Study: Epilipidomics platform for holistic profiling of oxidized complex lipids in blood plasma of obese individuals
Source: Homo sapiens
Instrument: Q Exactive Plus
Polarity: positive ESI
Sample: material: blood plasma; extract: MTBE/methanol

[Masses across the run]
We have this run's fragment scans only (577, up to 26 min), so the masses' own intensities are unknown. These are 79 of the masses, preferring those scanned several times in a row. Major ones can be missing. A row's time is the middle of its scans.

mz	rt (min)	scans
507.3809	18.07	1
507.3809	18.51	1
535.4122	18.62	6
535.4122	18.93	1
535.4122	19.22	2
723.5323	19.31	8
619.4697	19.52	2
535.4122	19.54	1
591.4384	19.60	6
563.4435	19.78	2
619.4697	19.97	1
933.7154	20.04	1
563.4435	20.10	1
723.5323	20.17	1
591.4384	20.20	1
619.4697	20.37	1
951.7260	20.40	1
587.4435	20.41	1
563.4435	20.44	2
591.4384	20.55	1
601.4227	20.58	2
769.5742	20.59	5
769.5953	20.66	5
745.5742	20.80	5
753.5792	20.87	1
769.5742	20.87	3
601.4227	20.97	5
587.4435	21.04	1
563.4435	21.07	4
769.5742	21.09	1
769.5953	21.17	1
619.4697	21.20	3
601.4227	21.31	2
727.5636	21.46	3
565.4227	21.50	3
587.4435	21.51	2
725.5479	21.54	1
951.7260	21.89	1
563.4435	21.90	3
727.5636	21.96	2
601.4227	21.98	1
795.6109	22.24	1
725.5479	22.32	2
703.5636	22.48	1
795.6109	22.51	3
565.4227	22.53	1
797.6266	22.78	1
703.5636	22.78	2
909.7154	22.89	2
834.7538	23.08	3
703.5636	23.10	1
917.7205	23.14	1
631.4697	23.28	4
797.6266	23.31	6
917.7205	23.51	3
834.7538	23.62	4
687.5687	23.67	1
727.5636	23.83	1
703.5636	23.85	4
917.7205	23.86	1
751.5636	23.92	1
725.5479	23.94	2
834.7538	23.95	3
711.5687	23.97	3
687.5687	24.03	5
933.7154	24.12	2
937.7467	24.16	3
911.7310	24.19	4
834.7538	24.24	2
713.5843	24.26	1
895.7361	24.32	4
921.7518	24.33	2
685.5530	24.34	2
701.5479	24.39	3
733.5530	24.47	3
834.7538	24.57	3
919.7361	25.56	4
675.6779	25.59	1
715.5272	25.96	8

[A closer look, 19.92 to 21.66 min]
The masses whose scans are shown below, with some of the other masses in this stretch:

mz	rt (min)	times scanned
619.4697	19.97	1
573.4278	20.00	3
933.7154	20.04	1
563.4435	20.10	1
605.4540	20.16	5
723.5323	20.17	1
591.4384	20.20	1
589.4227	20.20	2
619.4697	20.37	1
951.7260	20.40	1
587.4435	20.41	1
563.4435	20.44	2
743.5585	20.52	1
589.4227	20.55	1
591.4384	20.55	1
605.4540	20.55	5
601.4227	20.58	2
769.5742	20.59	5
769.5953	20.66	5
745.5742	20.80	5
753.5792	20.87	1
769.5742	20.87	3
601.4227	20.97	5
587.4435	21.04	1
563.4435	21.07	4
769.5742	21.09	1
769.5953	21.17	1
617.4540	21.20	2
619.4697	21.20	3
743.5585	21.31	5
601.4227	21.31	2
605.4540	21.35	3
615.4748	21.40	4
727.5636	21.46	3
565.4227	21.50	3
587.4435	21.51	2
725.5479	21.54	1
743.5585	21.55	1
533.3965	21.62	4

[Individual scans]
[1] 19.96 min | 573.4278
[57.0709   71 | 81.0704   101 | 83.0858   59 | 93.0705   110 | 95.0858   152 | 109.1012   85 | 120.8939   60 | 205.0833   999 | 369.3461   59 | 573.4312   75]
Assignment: Ion formula probably C37H58NaO3+.

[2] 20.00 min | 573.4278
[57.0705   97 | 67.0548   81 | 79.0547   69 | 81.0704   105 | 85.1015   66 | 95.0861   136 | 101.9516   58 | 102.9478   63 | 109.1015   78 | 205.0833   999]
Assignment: Ion formula probably C37H58NaO3+.

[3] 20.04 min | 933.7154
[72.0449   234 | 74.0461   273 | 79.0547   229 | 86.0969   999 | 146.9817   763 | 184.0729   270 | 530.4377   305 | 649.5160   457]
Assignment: Small ions: 86.0969 C5H12N+, 79.0547 C6H7+, 72.0449 C3H6NO+. No formula scored well. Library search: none.

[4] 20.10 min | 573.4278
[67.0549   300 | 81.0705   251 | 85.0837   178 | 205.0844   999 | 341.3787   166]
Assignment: Likely formula C37H58O3 ([M+Na]+, ion C37H58NaO3+). This scan alone may not settle the call.
Assigned peaks: 67.0549 C5H7+; 81.0705 C6H9+; 205.0844 C10H14NaO3+; 341.3787 C23H49O+

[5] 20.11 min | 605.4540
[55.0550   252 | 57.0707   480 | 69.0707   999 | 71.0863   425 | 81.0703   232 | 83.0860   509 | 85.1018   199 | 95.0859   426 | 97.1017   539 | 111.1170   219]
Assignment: Small ions: 111.1170 C8H15+, 97.1017 C7H13+, 95.0859 C7H11+, 85.1018 C6H13+, 83.0860 C6H11+, 81.0703 C6H9+, 71.0863 C5H11+. No formula scored well. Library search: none.

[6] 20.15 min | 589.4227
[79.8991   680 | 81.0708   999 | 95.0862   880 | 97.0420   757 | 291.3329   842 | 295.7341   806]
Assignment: Likely formula C32H63O8P ([M+H-H2O]+, ion C32H62O7P+). This scan alone may not settle the call.
Assigned peaks: 81.0708 C6H9+; 95.0862 C7H11+

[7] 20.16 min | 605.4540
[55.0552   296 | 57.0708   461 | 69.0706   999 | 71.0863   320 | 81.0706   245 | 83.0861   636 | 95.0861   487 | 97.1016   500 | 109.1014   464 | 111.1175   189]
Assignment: Small ions: 111.1175 C8H15+, 109.1014 C8H13+, 97.1016 C7H13+, 95.0861 C7H11+, 83.0861 C6H11+, 81.0706 C6H9+, 69.0706 C5H9+. Formula candidates: C33H66O7P+, score 0.47. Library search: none.

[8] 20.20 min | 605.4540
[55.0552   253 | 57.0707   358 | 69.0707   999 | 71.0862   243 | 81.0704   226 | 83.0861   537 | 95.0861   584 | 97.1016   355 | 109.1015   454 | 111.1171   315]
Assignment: Small ions: 111.1171 C8H15+, 109.1015 C8H13+, 97.1016 C7H13+, 95.0861 C7H11+, 83.0861 C6H11+, 81.0704 C6H9+, 71.0862 C5H11+. No formula scored well. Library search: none.

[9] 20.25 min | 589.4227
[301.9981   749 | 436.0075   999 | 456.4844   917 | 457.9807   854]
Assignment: Ion formula probably C32H62O7P+. This scan alone may not settle the call.

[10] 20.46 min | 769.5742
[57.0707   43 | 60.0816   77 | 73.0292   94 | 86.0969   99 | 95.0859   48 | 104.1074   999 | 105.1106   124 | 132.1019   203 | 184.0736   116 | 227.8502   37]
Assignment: Small ions: 104.1074 C5H14NO+, 86.0969 C5H12N+, 73.0292 C3H5O2+. Possible markers: 104.1074 (choline). No formula scored well. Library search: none.

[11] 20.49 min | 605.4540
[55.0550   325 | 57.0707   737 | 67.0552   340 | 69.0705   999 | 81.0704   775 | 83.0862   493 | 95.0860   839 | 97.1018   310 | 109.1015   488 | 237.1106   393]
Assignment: Small ions: 109.1015 C8H13+, 97.1018 C7H13+, 95.0860 C7H11+, 83.0862 C6H11+, 81.0704 C6H9+, 69.0705 C5H9+. No formula scored well. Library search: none.

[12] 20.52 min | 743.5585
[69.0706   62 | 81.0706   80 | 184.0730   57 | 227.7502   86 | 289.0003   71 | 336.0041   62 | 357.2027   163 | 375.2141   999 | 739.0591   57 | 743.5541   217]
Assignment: Small ions: 81.0706 C6H9+, 69.0706 C5H9+. No formula scored well. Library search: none.

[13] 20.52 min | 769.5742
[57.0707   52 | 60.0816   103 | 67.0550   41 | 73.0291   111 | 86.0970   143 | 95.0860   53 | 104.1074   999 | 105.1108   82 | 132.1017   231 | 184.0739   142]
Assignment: Small ions: 104.1074 C5H14NO+, 95.0860 C7H11+, 86.0970 C5H12N+, 73.0291 C3H5O2+. Possible markers: 104.1074 (choline). No formula scored well. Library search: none.

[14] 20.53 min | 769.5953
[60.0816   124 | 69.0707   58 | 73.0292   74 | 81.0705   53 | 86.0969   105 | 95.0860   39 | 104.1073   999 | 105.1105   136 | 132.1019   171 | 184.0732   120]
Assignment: Small ions: 104.1073 C5H14NO+, 86.0969 C5H12N+, 81.0705 C6H9+, 73.0292 C3H5O2+. Possible markers: 104.1073 (choline). No formula scored well. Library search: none.

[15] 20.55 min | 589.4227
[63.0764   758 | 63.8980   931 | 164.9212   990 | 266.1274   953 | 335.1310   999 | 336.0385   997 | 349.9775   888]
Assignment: Ion formula probably C32H62O7P+. This scan alone may not settle the call.

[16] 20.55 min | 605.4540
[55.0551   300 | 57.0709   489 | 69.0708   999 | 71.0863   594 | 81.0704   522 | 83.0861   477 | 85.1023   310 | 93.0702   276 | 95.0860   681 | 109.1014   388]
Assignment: Small ions: 109.1014 C8H13+, 95.0860 C7H11+, 93.0702 C7H9+, 83.0861 C6H11+, 81.0704 C6H9+, 71.0863 C5H11+. No formula scored well. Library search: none.

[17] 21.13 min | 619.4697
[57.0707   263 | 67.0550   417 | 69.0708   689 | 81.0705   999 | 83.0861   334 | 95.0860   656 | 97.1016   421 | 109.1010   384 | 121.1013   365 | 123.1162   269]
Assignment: Ion formula probably C41H63O4+.
Assigned peaks: 57.0707 C4H9+; 67.0550 C5H7+; 69.0708 C5H9+; 81.0705 C6H9+; 83.0861 C6H11+; 95.0860 C7H11+; 97.1016 C7H13+; 109.1010 C8H13+; 121.1013 C9H13+

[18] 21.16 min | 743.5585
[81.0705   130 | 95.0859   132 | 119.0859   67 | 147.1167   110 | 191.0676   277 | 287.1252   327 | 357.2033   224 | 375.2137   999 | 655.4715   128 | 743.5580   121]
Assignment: Ion formula probably C47H76NaO5+.

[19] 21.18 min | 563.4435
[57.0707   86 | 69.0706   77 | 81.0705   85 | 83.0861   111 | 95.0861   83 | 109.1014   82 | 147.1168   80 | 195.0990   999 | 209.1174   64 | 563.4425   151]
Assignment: Ion formula probably C36H60NaO3+.
Assigned peaks: 57.0707 C4H9+; 69.0706 C5H9+; 81.0705 C6H9+; 83.0861 C6H11+; 95.0861 C7H11+; 109.1014 C8H13+; 147.1168 C11H15+; 195.0990 C9H16NaO3+; 209.1174 C12H17O3+; 563.4425 C36H60NaO3+ (precursor)
Chance of each structure for C36H60O3 [M+Na]+: 0.34 CC(C)CCCC(C)C1CCC2C3CC=C4CC(OC(=O)CCCCCCCC=O)CCC4(C)C3CCC12C; 0.07 CC(=O)CCCCCCC(=O)OC1CCC2(C)C(=CCC3C2CCC2(C)C(C(C)CCCC(C)C)CCC32)C1; 0.59 not listed

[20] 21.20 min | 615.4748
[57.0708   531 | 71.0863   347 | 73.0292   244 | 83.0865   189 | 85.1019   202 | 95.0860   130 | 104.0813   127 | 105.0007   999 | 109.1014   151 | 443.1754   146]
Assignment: Small ions: 109.1014 C8H13+, 95.0860 C7H11+, 85.1019 C6H13+, 73.0292 C3H5O2+. No formula scored well. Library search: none.

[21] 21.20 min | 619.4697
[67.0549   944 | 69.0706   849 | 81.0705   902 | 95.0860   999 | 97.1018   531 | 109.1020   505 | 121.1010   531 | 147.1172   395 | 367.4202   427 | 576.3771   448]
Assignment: Ion formula probably C41H63O4+.
Assigned peaks: 67.0549 C5H7+; 69.0706 C5H9+; 81.0705 C6H9+; 95.0860 C7H11+; 97.1018 C7H13+; 109.1020 C8H13+; 121.1010 C9H13+; 147.1172 C11H15+

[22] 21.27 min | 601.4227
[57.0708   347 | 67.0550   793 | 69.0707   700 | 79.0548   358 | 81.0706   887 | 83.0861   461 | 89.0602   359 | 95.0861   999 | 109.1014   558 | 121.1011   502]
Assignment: Small ions: 109.1014 C8H13+, 95.0861 C7H11+, 89.0602 C4H9O2+, 83.0861 C6H11+, 81.0706 C6H9+, 79.0548 C6H7+. Possible markers: 89.0602 (polyethylene glycol unit). No formula scored well. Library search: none.

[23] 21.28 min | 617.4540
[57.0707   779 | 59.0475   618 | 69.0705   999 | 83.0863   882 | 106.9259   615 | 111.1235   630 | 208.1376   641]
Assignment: Likely the lipid PA 31:0 (C34H67O8P, [M+H-H2O]+). This scan alone may not settle the call.
Assigned peaks: 57.0707 C4H9+; 69.0705 C5H9+; 83.0863 C6H11+

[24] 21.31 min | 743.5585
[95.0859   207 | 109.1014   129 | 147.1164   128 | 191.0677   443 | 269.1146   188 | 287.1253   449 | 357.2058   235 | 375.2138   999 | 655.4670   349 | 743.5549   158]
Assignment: Ion formula probably C47H76NaO5+.

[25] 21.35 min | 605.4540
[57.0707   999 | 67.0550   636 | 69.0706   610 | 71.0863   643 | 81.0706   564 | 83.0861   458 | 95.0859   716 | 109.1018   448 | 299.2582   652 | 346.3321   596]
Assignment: Small ions: 109.1018 C8H13+, 95.0859 C7H11+, 83.0861 C6H11+, 81.0706 C6H9+. No formula scored well. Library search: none.

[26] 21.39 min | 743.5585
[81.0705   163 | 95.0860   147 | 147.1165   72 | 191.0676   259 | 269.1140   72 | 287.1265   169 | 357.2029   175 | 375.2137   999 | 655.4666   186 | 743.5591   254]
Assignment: Ion formula probably C47H76NaO5+.

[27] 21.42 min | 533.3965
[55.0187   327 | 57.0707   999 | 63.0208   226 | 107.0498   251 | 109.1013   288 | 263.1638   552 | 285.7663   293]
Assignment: Small ions: 109.1013 C8H13+, 107.0498 C7H7O+. No formula scored well. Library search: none.

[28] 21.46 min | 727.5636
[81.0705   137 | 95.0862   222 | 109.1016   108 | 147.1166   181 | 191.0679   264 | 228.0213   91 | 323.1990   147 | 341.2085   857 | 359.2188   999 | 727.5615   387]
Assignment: Ion formula probably C47H76NaO4+.

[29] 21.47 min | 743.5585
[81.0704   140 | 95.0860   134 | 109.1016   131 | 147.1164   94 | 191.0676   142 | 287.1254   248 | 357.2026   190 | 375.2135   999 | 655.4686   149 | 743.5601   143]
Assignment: Ion formula probably C47H76NaO5+.

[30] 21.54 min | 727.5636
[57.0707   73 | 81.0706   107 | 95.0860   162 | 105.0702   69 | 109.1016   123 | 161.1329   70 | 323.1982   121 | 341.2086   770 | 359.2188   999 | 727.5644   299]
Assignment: Ion formula probably C47H76NaO4+.

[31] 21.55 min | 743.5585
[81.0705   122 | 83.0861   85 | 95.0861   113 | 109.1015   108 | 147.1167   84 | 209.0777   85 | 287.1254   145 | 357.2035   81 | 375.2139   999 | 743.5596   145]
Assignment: Ion formula probably C47H76NaO5+.

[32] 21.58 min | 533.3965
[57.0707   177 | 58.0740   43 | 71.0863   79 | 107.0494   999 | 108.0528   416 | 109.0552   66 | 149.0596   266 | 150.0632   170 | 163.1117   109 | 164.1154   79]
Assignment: Small ions: 107.0494 C7H7O+, 71.0863 C5H11+. No formula scored well. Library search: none.

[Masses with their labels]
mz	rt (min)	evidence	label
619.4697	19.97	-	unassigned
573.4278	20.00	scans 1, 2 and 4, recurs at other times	probably C37H58O3 [M+Na]+ (perhaps background, or a peak's tail)
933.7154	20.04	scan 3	unassigned
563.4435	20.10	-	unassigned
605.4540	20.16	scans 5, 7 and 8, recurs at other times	unassigned (perhaps background, or a peak's tail)
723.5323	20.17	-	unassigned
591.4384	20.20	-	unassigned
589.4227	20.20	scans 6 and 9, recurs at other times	probably C32H63O8P [M+H-H2O]+ (perhaps background, or a peak's tail)
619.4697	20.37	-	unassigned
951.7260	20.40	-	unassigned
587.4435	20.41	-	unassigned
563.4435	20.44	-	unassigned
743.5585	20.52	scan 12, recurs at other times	unassigned (perhaps background, or a peak's tail)
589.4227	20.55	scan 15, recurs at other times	tentatively C32H62O7P+ (perhaps background, or a peak's tail)
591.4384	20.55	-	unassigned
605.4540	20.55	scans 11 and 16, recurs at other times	unassigned (perhaps background, or a peak's tail)
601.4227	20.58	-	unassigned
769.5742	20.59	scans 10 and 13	unassigned
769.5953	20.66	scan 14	unassigned
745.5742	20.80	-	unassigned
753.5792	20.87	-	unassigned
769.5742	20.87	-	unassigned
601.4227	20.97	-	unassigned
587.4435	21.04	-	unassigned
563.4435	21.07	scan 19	tentatively C36H60NaO3+
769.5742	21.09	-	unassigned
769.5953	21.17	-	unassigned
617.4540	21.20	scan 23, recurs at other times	likely PA 31:0, C34H67O8P [M+H-H2O]+ (perhaps background, or a peak's tail)
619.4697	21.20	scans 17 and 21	tentatively C41H63O4+
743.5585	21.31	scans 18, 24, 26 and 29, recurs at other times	tentatively C47H76NaO5+ (perhaps background, or a peak's tail)
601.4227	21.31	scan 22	unassigned
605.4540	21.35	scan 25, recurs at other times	unassigned (perhaps background, or a peak's tail)
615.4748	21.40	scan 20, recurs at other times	unassigned (perhaps background, or a peak's tail)
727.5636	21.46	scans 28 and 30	tentatively C47H76NaO4+
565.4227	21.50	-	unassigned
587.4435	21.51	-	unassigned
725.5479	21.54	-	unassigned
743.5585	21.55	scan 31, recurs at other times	tentatively C47H76NaO5+ (perhaps background, or a peak's tail)
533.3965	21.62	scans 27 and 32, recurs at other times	unassigned (perhaps background, or a peak's tail)